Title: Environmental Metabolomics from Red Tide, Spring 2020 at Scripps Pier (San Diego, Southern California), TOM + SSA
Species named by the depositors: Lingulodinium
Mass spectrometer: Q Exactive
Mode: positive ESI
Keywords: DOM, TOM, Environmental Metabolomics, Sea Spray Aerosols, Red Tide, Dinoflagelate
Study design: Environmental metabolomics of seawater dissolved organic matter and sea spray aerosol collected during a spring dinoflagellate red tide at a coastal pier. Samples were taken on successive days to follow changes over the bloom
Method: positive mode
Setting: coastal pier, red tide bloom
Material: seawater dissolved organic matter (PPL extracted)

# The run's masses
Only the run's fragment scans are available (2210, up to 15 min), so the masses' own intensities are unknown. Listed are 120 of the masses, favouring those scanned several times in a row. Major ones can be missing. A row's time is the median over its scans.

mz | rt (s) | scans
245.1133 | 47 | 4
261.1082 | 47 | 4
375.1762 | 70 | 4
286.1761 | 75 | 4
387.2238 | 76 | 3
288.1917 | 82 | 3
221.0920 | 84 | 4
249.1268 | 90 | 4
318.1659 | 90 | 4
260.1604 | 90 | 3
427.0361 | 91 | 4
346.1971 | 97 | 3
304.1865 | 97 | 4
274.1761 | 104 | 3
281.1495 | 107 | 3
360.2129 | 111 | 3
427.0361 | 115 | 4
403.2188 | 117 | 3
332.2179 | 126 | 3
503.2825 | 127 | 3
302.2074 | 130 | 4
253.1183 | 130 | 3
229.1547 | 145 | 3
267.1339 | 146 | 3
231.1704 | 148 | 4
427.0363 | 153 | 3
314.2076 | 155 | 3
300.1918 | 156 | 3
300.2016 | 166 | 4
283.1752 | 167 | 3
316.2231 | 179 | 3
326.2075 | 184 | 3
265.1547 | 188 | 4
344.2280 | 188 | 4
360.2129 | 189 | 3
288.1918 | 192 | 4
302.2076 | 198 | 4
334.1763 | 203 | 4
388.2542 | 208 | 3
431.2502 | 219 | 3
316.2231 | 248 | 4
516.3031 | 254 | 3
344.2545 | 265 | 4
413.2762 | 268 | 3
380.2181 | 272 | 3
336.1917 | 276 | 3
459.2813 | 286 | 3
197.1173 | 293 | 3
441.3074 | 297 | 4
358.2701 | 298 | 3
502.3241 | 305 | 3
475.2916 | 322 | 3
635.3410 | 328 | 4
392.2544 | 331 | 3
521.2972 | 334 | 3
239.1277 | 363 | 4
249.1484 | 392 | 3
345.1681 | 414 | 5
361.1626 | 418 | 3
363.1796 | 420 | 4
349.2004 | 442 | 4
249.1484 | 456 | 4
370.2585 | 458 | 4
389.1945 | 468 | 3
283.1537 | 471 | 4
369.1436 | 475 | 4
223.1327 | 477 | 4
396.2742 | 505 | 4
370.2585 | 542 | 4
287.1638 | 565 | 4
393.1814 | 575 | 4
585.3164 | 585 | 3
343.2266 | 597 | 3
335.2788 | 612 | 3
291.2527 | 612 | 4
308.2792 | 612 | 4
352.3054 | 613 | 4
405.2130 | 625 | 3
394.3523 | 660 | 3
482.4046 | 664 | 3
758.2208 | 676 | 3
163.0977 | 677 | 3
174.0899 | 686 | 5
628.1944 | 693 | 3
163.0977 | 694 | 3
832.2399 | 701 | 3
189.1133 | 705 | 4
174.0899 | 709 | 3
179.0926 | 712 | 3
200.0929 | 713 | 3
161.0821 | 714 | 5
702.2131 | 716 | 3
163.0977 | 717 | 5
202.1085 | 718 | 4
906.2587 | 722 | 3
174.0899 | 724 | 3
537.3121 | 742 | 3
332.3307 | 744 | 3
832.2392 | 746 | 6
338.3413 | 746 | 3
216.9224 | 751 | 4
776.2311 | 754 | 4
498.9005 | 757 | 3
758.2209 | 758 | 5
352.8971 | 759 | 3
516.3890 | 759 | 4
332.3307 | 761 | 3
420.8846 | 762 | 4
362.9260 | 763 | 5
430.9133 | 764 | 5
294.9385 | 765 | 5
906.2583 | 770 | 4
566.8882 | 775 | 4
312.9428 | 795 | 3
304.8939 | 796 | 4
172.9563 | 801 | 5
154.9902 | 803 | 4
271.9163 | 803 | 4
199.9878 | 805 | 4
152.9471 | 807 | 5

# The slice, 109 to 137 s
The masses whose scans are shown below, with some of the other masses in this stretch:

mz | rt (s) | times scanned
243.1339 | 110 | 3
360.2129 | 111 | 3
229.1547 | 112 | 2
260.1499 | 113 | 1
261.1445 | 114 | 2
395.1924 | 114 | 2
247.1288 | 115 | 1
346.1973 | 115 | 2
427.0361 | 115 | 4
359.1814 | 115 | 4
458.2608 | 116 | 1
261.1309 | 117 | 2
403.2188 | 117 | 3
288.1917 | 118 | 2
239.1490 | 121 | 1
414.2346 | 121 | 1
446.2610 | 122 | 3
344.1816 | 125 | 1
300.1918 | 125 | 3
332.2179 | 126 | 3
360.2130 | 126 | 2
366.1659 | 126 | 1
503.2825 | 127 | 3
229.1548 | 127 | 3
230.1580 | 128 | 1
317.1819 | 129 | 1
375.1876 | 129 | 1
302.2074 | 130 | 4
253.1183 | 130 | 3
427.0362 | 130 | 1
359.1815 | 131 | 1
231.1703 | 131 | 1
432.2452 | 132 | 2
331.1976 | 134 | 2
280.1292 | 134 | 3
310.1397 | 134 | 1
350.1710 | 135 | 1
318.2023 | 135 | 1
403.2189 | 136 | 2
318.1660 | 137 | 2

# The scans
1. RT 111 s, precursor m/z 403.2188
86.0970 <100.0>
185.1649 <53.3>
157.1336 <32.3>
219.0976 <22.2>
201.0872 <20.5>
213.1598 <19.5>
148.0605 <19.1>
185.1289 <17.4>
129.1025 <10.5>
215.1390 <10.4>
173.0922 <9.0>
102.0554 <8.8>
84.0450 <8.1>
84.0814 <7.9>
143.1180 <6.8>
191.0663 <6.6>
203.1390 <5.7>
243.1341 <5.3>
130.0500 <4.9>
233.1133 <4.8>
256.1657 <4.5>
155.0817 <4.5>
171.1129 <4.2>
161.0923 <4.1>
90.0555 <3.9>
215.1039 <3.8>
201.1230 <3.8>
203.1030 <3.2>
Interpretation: C17H31N4O7+; most likely C17H30N4O7 as [M+H]+. No structure assigned.
Peaks:
84.0450 C4H6NO+
84.0814 C5H10N+
86.0970 C5H12N+
102.0554 C4H8NO2+
129.1025 C6H13N2O+
130.0500 C5H8NO3+
143.1180 C7H15N2O+
148.0605 C5H10NO4+
155.0817 C7H11N2O2+
157.1336 C8H17N2O+
161.0923 C6H13N2O3+
171.1129 C8H15N2O2+
173.0922 C7H13N2O3+
185.1289 C9H17N2O2+
185.1649 C10H21N2O+
191.0663 C6H11N2O5+
201.0872 C8H13N2O4+
203.1390 C9H19N2O3+
213.1598 C11H21N2O2+
215.1390 C10H19N2O3+
219.0976 C8H15N2O5+
233.1133 C9H17N2O5+
243.1341 C11H19N2O4+
256.1657 C12H22N3O3+

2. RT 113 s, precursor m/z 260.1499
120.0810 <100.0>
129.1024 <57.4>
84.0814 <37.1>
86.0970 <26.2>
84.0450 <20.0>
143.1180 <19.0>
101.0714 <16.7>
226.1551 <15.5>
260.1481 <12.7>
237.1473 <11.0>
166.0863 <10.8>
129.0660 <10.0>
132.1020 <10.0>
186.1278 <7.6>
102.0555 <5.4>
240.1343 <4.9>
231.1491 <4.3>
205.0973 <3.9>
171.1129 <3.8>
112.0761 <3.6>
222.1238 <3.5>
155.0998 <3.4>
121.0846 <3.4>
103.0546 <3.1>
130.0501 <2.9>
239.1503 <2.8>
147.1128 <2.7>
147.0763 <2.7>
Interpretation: Ion formula probably C12H22NO5+. The call may need more than this one scan.
Peaks:
84.0450 C4H6NO+
84.0814 C5H10N+
86.0970 C5H12N+
102.0555 C4H8NO2+
120.0810 C8H10N+
132.1020 C6H14NO2+
166.0863 C9H12NO2+
260.1481 precursor

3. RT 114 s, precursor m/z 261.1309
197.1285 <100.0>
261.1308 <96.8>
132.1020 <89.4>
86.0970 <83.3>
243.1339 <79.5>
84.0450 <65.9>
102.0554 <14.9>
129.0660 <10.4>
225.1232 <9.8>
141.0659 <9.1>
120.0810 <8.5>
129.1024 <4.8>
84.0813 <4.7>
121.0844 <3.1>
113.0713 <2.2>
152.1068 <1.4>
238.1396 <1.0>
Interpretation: Small ions: 141.0659 C6H9N2O2+, 132.1020 C6H14NO2+, 129.0660 C5H9N2O2+, 120.0810 C8H10N+, 102.0554 C4H8NO2+, 86.0970 C5H12N+, 84.0450 C4H6NO+.

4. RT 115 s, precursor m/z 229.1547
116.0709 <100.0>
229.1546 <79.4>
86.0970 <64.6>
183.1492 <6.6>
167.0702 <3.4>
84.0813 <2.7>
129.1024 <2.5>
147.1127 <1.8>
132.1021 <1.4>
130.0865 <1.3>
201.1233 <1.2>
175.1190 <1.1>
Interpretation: Tentatively H-Ile-Pro-OH, CCC(C)C(N)C(=O)N1CCCC1C(=O)O or a related isomer (C11H20N2O3, [M+H]+).
Candidates for C11H20N2O3 [M+H]+, with the chance of each:
H-Ile-Pro-OH, CCC(C)C(N)C(=O)N1CCCC1C(=O)O (0.18)
Leucylproline, CC(C)CC(N)C(=O)N1CCCC1C(=O)O (0.14)
not listed (0.68)
Peaks:
86.0970 C5H12N+
116.0709 C5H10NO2+
183.1492 C10H19N2O+ (CH2O2 lost)
229.1546 precursor

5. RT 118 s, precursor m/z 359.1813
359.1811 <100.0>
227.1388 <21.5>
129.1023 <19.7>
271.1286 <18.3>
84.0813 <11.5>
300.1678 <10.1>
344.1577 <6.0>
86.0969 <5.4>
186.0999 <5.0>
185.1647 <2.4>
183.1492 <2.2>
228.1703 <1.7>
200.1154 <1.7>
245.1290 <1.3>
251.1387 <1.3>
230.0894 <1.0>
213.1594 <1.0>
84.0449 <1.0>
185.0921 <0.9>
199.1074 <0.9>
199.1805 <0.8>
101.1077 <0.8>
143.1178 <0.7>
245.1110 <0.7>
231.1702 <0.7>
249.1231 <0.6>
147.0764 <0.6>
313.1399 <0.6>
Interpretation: C16H27N2O7+; most likely C16H26N2O7 as [M+H]+. No structure assigned.
Peaks:
84.0449 C4H6NO+
84.0813 C5H10N+
86.0969 C5H12N+
129.1023 C6H13N2O+
183.1492 C10H19N2O+
185.0921 C8H13N2O3+
185.1647 C10H21N2O+
199.1074 C9H15N2O3+
213.1594 C11H21N2O2+
227.1388 C11H19N2O3+
245.1290 C14H17N2O2+
251.1387 C13H19N2O3+
271.1286 C12H19N2O5+ (C4H8O2 lost)
300.1678 C14H24N2O5+•
344.1577 C15H24N2O7+•
359.1811 precursor

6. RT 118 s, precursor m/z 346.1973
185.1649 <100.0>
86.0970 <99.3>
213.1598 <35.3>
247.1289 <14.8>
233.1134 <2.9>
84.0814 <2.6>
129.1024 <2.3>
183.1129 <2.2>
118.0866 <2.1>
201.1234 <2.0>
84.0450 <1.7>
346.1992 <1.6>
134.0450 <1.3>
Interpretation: C15H28N3O6+; most likely C15H27N3O6 as [M+H]+. No structure assigned. Likely class: Polypeptides.
Peaks:
86.0970 C5H12N+
185.1649 C10H21N2O+
213.1598 C11H21N2O2+
247.1289 C10H19N2O5+ (C5H9NO lost)
346.1992 precursor

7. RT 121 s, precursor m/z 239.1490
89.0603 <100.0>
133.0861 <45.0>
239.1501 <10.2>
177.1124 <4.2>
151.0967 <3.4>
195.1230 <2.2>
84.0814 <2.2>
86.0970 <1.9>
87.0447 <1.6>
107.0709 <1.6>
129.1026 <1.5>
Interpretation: Likely pentaethylene glycol, OCCOCCOCCOCCOCCO (C10H22O6, [M+H]+).
Candidates for C10H22O6 [M+H]+, with the chance of each:
pentaethylene glycol, OCCOCCOCCOCCOCCO (0.90)
not listed (0.10)
Peaks:
89.0603 C4H9O2+ from *CCOCCO
133.0861 C6H13O3+ from *CCOCCOCCO
177.1124 C8H17O4+ from *CCOCCOCCOCCO
239.1501 precursor

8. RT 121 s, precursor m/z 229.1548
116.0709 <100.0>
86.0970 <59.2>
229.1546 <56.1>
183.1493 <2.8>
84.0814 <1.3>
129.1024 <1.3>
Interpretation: Tentatively H-Ile-Pro-OH, CCC(C)C(N)C(=O)N1CCCC1C(=O)O or a related isomer (C11H20N2O3, [M+H]+).
Candidates for C11H20N2O3 [M+H]+, with the chance of each:
H-Ile-Pro-OH, CCC(C)C(N)C(=O)N1CCCC1C(=O)O (0.18)
Leucylproline, CC(C)CC(N)C(=O)N1CCCC1C(=O)O (0.14)
not listed (0.68)
Peaks:
86.0970 C5H12N+
116.0709 C5H10NO2+
229.1546 precursor

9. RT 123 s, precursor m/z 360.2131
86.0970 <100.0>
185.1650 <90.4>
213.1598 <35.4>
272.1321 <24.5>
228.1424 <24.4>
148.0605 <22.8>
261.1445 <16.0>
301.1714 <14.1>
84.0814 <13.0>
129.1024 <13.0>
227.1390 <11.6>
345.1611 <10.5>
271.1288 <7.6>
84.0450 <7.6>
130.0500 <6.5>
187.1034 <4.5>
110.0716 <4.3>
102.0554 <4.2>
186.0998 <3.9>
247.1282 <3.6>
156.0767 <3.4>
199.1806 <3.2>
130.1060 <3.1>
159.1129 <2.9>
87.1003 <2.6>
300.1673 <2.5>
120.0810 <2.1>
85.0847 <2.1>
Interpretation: C16H30N3O6+; most likely C16H29N3O6 as [M+H]+. No structure assigned.
Candidates for C16H29N3O6 [M+H]+, with the chance of each:
Leu-Val-Glu, CC(C)CC(N)C(=O)NC(C(=O)NC(CCC(=O)O)C(=O)O)C(C)C (0.18)
Ile-Val-Glu, CCC(C)C(N)C(=O)NC(C(=O)NC(CCC(=O)O)C(=O)O)C(C)C (0.09)
Val-Leu-Glu, CC(C)CC(NC(=O)C(N)C(C)C)C(=O)NC(CCC(=O)O)C(=O)O (0.04)
not listed (0.69)
Peaks:
84.0450 C4H6NO+
84.0814 C5H10N+
86.0970 C5H12N+
102.0554 C4H8NO2+
110.0716 C5H8N3+
129.1024 C6H13N2O+
130.0500 C5H8NO3+
148.0605 C5H10NO4+
185.1650 C10H21N2O+
213.1598 C11H21N2O2+
227.1390 C11H19N2O3+
261.1445 C11H21N2O5+ (C5H9NO lost)
271.1288 C12H19N2O5+ (C4H11NO lost)

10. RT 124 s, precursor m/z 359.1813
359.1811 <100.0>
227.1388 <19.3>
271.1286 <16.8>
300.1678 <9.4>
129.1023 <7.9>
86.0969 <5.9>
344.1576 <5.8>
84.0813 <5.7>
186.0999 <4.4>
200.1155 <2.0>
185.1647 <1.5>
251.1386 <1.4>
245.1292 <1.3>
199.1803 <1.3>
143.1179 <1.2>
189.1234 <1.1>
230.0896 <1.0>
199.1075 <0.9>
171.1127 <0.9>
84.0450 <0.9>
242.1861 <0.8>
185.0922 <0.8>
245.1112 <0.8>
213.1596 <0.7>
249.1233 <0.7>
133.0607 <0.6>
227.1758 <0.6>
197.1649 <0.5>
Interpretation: C16H27N2O7+; most likely C16H26N2O7 as [M+H]+. No structure assigned.
Peaks:
84.0450 C4H6NO+
84.0813 C5H10N+
86.0969 C5H12N+
129.1023 C6H13N2O+
143.1179 C7H15N2O+
171.1127 C8H15N2O2+
185.1647 C10H21N2O+
189.1234 C8H17N2O3+
199.1075 C9H15N2O3+
199.1803 C11H23N2O+
227.1388 C11H19N2O3+
245.1292 C14H17N2O2+
251.1386 C13H19N2O3+
271.1286 C12H19N2O5+ (C4H8O2 lost)
300.1678 C14H24N2O5+•
344.1576 C15H24N2O7+•
359.1811 precursor

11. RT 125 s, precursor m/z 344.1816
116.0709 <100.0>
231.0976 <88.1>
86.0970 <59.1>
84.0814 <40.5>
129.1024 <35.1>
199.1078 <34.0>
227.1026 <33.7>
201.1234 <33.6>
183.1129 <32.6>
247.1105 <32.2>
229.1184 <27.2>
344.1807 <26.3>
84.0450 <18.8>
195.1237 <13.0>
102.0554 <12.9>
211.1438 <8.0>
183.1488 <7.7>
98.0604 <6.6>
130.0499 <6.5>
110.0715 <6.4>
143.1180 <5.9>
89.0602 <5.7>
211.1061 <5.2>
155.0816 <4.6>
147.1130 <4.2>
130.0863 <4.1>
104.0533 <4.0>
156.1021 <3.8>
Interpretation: C15H26N3O6+; most likely C15H25N3O6 as [M+H]+. No structure assigned.
Candidates for C15H25N3O6 [M+H]+, with the chance of each:
Leu-Asp-Pro, CC(C)CC(N)C(=O)NC(CC(=O)O)C(=O)N1CCCC1C(=O)O (0.15)
Ile-Asp-Pro, CCC(C)C(N)C(=O)NC(CC(=O)O)C(=O)N1CCCC1C(=O)O (0.11)
Asp-Ile-Pro, CCC(C)C(NC(=O)C(N)CC(=O)O)C(=O)N1CCCC1C(=O)O (0.08)
Asp-Leu-Pro, CC(C)CC(NC(=O)C(N)CC(=O)O)C(=O)N1CCCC1C(=O)O (0.07)
Glu-Val-Pro, CC(C)C(NC(=O)C(N)CCC(=O)O)C(=O)N1CCCC1C(=O)O (0.05)
not listed (0.54)
Peaks:
84.0450 C4H6NO+
84.0814 C5H10N+
86.0970 C5H12N+
89.0602 C4H9O2+
98.0604 C5H8NO+
102.0554 C4H8NO2+
110.0715 C5H8N3+
116.0709 C5H10NO2+
129.1024 C6H13N2O+
130.0499 C5H8NO3+
130.0863 C6H12NO2+
143.1180 C7H15N2O+
147.1130 C6H15N2O2+
155.0816 C7H11N2O2+
183.1129 C9H15N2O2+
183.1488 C10H19N2O+
195.1237 C8H19O5+
199.1078 C9H15N2O3+
201.1234 C9H17N2O3+
211.1438 C11H19N2O2+
227.1026 C10H15N2O4+
229.1184 C10H17N2O4+
231.0976 C9H15N2O5+
344.1807 precursor

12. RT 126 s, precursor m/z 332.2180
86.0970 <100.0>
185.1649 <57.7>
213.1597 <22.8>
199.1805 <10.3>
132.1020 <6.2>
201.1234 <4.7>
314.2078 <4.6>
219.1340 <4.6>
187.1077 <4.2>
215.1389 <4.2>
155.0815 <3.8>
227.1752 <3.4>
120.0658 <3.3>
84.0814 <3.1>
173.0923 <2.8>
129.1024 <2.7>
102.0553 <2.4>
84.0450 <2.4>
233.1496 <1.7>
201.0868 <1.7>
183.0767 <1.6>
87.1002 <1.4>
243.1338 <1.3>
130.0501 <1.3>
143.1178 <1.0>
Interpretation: Tentatively Leu-Val-Thr, CC(C)CC(N)C(=O)NC(C(=O)NC(C(=O)O)C(C)O)C(C)C or a related isomer (C15H29N3O5, [M+H]+).
Candidates for C15H29N3O5 [M+H]+, with the chance of each:
Leu-Val-Thr, CC(C)CC(N)C(=O)NC(C(=O)NC(C(=O)O)C(C)O)C(C)C (0.09)
Val-Leu-Thr, CC(C)CC(NC(=O)C(N)C(C)C)C(=O)NC(C(=O)O)C(C)O (0.05)
Ile-Val-Thr, CCC(C)C(N)C(=O)NC(C(=O)NC(C(=O)O)C(C)O)C(C)C (0.04)
not listed (0.82)
Peaks:
86.0970 C5H12N+
132.1020 C6H14NO2+
185.1649 C10H21N2O+
187.1077 C8H15N2O3+
199.1805 C11H23N2O+
201.1234 C9H17N2O3+
213.1597 C11H21N2O2+
215.1389 C10H19N2O3+
219.1340 C9H19N2O4+
314.2078 C15H28N3O4+ (H2O lost)

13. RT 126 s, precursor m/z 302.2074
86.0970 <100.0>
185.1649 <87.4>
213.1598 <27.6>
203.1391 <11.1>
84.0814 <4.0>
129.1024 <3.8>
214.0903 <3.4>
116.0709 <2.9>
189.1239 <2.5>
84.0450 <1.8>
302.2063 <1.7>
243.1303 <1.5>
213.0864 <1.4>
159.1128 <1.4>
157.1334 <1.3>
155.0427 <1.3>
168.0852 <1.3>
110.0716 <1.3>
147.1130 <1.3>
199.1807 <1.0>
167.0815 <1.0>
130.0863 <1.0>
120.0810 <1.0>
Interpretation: C14H28N3O4+; most likely C14H27N3O4 as [M+H]+. No structure assigned.
Candidates for C14H27N3O4 [M+H]+, with the chance of each:
Ile-Val-Ala, CCC(C)C(N)C(=O)NC(C(=O)NC(C)C(=O)O)C(C)C (0.06)
Leu-Val-Ala, CC(C)CC(N)C(=O)NC(C(=O)NC(C)C(=O)O)C(C)C (0.04)
not listed (0.90)
Peaks:
86.0970 C5H12N+
185.1649 C10H21N2O+
203.1391 C9H19N2O3+ (C5H9NO lost)
213.1598 C11H21N2O2+ (C3H7NO2 lost)
302.2063 precursor

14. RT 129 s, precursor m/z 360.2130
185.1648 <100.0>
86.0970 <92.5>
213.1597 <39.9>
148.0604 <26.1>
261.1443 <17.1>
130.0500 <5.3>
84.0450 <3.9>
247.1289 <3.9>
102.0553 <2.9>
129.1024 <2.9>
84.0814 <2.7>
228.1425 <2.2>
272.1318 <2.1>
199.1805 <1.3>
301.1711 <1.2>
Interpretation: C16H30N3O6+; most likely C16H29N3O6 as [M+H]+. No structure assigned. Likely class: Polypeptides.
Candidates for C16H29N3O6 [M+H]+, with the chance of each:
Leu-Val-Glu, CC(C)CC(N)C(=O)NC(C(=O)NC(CCC(=O)O)C(=O)O)C(C)C (0.18)
Ile-Val-Glu, CCC(C)C(N)C(=O)NC(C(=O)NC(CCC(=O)O)C(=O)O)C(C)C (0.09)
Val-Leu-Glu, CC(C)CC(NC(=O)C(N)C(C)C)C(=O)NC(CCC(=O)O)C(=O)O (0.04)
not listed (0.69)
Peaks:
86.0970 C5H12N+
130.0500 C5H8NO3+
148.0604 C5H10NO4+
185.1648 C10H21N2O+
213.1597 C11H21N2O2+
261.1443 C11H21N2O5+ (C5H9NO lost)

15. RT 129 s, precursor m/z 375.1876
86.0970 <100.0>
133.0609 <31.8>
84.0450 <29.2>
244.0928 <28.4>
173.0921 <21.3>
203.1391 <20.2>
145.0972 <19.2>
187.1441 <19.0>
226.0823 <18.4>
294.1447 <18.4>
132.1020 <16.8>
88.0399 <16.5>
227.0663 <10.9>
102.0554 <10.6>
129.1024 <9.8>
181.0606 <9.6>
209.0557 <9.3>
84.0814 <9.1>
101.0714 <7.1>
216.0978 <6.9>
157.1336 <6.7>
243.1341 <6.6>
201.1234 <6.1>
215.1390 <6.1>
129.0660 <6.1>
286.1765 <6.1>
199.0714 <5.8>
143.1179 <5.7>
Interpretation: Tentatively Asp-Gln-Ile, CCC(C)C(NC(=O)C(CCC(N)=O)NC(=O)C(N)CC(=O)O)C(=O)O or a related isomer (C15H26N4O7, [M+H]+).
Peaks:
84.0450 C4H6NO+
84.0814 C5H10N+
86.0970 C5H12N+
88.0399 C3H6NO2+
101.0714 C4H9N2O+
102.0554 C4H8NO2+
129.0660 C5H9N2O2+
129.1024 C6H13N2O+
132.1020 C6H14NO2+
133.0609 C4H9N2O3+
143.1179 C7H15N2O+
145.0972 C6H13N2O2+
157.1336 C8H17N2O+
173.0921 C7H13N2O3+
181.0606 C8H9N2O3+
187.1441 C9H19N2O2+
199.0714 C8H11N2O4+
201.1234 C9H17N2O3+
203.1391 C9H19N2O3+
215.1390 C10H19N2O3+
216.0978 C8H14N3O4+
226.0823 C9H12N3O4+
227.0663 C9H11N2O5+
243.1341 C11H19N2O4+
244.0928 C9H14N3O5+
286.1765 C13H24N3O4+ (C2H3NO3 lost)
294.1447 C14H20N3O4+

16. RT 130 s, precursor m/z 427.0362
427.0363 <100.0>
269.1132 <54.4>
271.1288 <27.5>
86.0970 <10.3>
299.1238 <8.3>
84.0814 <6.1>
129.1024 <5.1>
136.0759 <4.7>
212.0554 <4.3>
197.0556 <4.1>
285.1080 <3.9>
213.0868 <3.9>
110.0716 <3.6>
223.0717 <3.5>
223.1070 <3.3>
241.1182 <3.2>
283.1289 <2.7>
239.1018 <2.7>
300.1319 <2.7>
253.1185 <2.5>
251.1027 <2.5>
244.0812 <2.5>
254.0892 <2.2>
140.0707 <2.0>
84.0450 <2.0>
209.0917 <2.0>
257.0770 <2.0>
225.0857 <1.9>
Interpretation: Small ions: 136.0759 C8H10NO+, 129.1024 C6H13N2O+, 110.0716 C5H8N3+, 86.0970 C5H12N+, 84.0814 C5H10N+.

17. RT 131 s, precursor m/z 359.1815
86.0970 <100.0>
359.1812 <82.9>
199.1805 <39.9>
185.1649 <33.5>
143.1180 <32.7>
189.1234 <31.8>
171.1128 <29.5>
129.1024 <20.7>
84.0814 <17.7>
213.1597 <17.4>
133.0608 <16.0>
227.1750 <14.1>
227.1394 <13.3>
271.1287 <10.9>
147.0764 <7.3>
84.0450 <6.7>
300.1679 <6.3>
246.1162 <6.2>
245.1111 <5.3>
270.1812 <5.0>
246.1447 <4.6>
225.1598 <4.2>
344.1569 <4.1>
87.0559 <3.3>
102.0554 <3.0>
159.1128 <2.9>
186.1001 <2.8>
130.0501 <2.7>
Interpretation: Ion formula probably C16H27N2O7+. This scan alone may not settle the call.
Peaks:
84.0450 C4H6NO+
84.0814 C5H10N+
86.0970 C5H12N+
129.1024 C6H13N2O+
133.0608 C4H9N2O3+
143.1180 C7H15N2O+
147.0764 C5H11N2O3+
171.1128 C8H15N2O2+
185.1649 C10H21N2O+
189.1234 C8H17N2O3+
199.1805 C11H23N2O+
213.1597 C11H21N2O2+
225.1598 C12H21N2O2+
227.1394 C11H19N2O3+
227.1750 C12H23N2O2+
271.1287 C12H19N2O5+ (C4H8O2 lost)
359.1812 precursor

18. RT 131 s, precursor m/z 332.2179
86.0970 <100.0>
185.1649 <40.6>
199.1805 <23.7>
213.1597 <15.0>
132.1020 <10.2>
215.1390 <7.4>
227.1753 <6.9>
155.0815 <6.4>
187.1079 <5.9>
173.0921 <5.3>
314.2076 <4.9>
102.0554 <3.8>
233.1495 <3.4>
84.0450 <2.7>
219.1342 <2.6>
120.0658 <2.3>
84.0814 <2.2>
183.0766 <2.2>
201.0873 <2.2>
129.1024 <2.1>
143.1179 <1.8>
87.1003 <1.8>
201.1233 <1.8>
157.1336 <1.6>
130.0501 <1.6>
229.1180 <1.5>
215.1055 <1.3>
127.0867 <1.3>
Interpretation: C15H30N3O5+; most likely C15H29N3O5 as [M+H]+. No structure assigned.
Candidates for C15H29N3O5 [M+H]+, with the chance of each:
Ile-Ile-Ser, CCC(C)C(N)C(=O)NC(C(=O)NC(CO)C(=O)O)C(C)CC (0.09)
Ile-Leu-Ser, CCC(C)C(N)C(=O)NC(CC(C)C)C(=O)NC(CO)C(=O)O (0.08)
Leu-Ile-Ser, CCC(C)C(NC(=O)C(N)CC(C)C)C(=O)NC(CO)C(=O)O (0.07)
Leu-Leu-Ser, CC(C)CC(N)C(=O)NC(CC(C)C)C(=O)NC(CO)C(=O)O (0.05)
not listed (0.71)
Peaks:
86.0970 C5H12N+
132.1020 C6H14NO2+
155.0815 C7H11N2O2+
173.0921 C7H13N2O3+
185.1649 C10H21N2O+
187.1079 C8H15N2O3+
199.1805 C11H23N2O+
213.1597 C11H21N2O2+
215.1390 C10H19N2O3+
227.1753 C12H23N2O2+
314.2076 C15H28N3O4+ (H2O lost)

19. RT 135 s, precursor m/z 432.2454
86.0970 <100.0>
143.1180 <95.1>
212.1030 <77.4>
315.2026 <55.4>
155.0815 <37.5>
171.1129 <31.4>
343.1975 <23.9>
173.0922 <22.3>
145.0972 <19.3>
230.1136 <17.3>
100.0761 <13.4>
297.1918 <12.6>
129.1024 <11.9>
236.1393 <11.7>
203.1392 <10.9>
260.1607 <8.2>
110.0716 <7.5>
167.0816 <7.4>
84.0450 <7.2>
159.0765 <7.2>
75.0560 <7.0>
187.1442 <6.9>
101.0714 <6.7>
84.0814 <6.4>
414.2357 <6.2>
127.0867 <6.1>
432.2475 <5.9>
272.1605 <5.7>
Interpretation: C18H34N5O7+; most likely C18H33N5O7 as [M+H]+. No structure assigned.
Peaks:
75.0560 C2H7N2O+
84.0450 C4H6NO+
84.0814 C5H10N+
86.0970 C5H12N+
100.0761 C5H10NO+
101.0714 C4H9N2O+
110.0716 C5H8N3+
127.0867 C6H11N2O+
129.1024 C6H13N2O+
143.1180 C7H15N2O+
145.0972 C6H13N2O2+
155.0815 C7H11N2O2+
159.0765 C6H11N2O3+
167.0816 C8H11N2O2+
171.1129 C8H15N2O2+
173.0922 C7H13N2O3+
187.1442 C9H19N2O2+
203.1392 C9H19N2O3+
212.1030 C9H14N3O3+
230.1136 C9H16N3O4+
236.1393 C12H18N3O2+
260.1607 C11H22N3O4+
272.1605 C12H22N3O4+
315.2026 C14H27N4O4+
343.1975 C15H27N4O5+ (C3H7NO2 lost)
414.2357 C18H32N5O6+ (H2O lost)
432.2475 precursor

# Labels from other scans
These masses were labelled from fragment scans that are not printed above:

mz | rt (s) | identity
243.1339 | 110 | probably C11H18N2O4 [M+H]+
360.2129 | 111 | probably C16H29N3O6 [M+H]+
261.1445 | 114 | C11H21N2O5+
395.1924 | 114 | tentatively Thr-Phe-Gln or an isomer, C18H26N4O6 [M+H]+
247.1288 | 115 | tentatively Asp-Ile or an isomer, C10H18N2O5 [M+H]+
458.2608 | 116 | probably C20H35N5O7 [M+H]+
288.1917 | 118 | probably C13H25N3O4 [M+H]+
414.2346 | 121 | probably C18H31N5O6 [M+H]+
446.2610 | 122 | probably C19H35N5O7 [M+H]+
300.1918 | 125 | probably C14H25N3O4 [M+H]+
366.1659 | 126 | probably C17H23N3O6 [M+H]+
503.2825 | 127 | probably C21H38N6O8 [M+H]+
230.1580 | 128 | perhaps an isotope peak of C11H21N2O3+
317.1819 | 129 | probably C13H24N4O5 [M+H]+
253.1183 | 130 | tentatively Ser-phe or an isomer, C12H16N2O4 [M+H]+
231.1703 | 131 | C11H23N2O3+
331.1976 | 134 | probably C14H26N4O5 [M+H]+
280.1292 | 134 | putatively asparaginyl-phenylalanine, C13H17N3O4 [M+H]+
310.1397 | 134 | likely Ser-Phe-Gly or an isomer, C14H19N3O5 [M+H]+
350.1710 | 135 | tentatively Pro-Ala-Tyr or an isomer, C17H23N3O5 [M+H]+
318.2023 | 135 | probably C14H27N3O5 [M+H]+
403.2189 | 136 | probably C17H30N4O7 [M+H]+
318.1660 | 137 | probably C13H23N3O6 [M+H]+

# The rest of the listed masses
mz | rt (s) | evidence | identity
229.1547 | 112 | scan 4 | tentatively H-Ile-Pro-OH or an isomer, C11H20N2O3 [M+H]+
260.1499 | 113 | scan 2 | tentatively C12H22NO5+
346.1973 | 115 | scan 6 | probably C15H27N3O6 [M+H]+
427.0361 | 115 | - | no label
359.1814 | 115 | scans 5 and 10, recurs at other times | probably C16H26N2O7 [M+H]+ (perhaps background, or a peak's tail)
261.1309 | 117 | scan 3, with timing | probably [M+Na]+ of the molecule that gives 239.1490 (likely pentaethylene glycol), usually a lab contaminant
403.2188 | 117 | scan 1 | probably C17H30N4O7 [M+H]+
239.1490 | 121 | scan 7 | likely pentaethylene glycol, C10H22O6 [M+H]+, usually a lab contaminant
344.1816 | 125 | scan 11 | probably C15H25N3O6 [M+H]+
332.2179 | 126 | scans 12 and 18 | tentatively Leu-Val-Thr or an isomer, C15H29N3O5 [M+H]+
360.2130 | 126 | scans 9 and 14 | probably C16H29N3O6 [M+H]+
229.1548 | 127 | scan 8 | tentatively H-Ile-Pro-OH or an isomer, C11H20N2O3 [M+H]+
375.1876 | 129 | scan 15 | tentatively Asp-Gln-Ile or an isomer, C15H26N4O7 [M+H]+
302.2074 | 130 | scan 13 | probably C14H27N3O4 [M+H]+
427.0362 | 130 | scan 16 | no label
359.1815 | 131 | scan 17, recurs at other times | tentatively C16H27N2O7+ (perhaps background, or a peak's tail)
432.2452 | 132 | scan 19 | probably C18H33N5O7 [M+H]+

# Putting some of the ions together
- At 121 s, 2 masses probably come from one molecule, likely pentaethylene glycol (C10H22O6), usually a lab contaminant: 239.1490 [M+H]+ and 261.1309 [M+Na]+.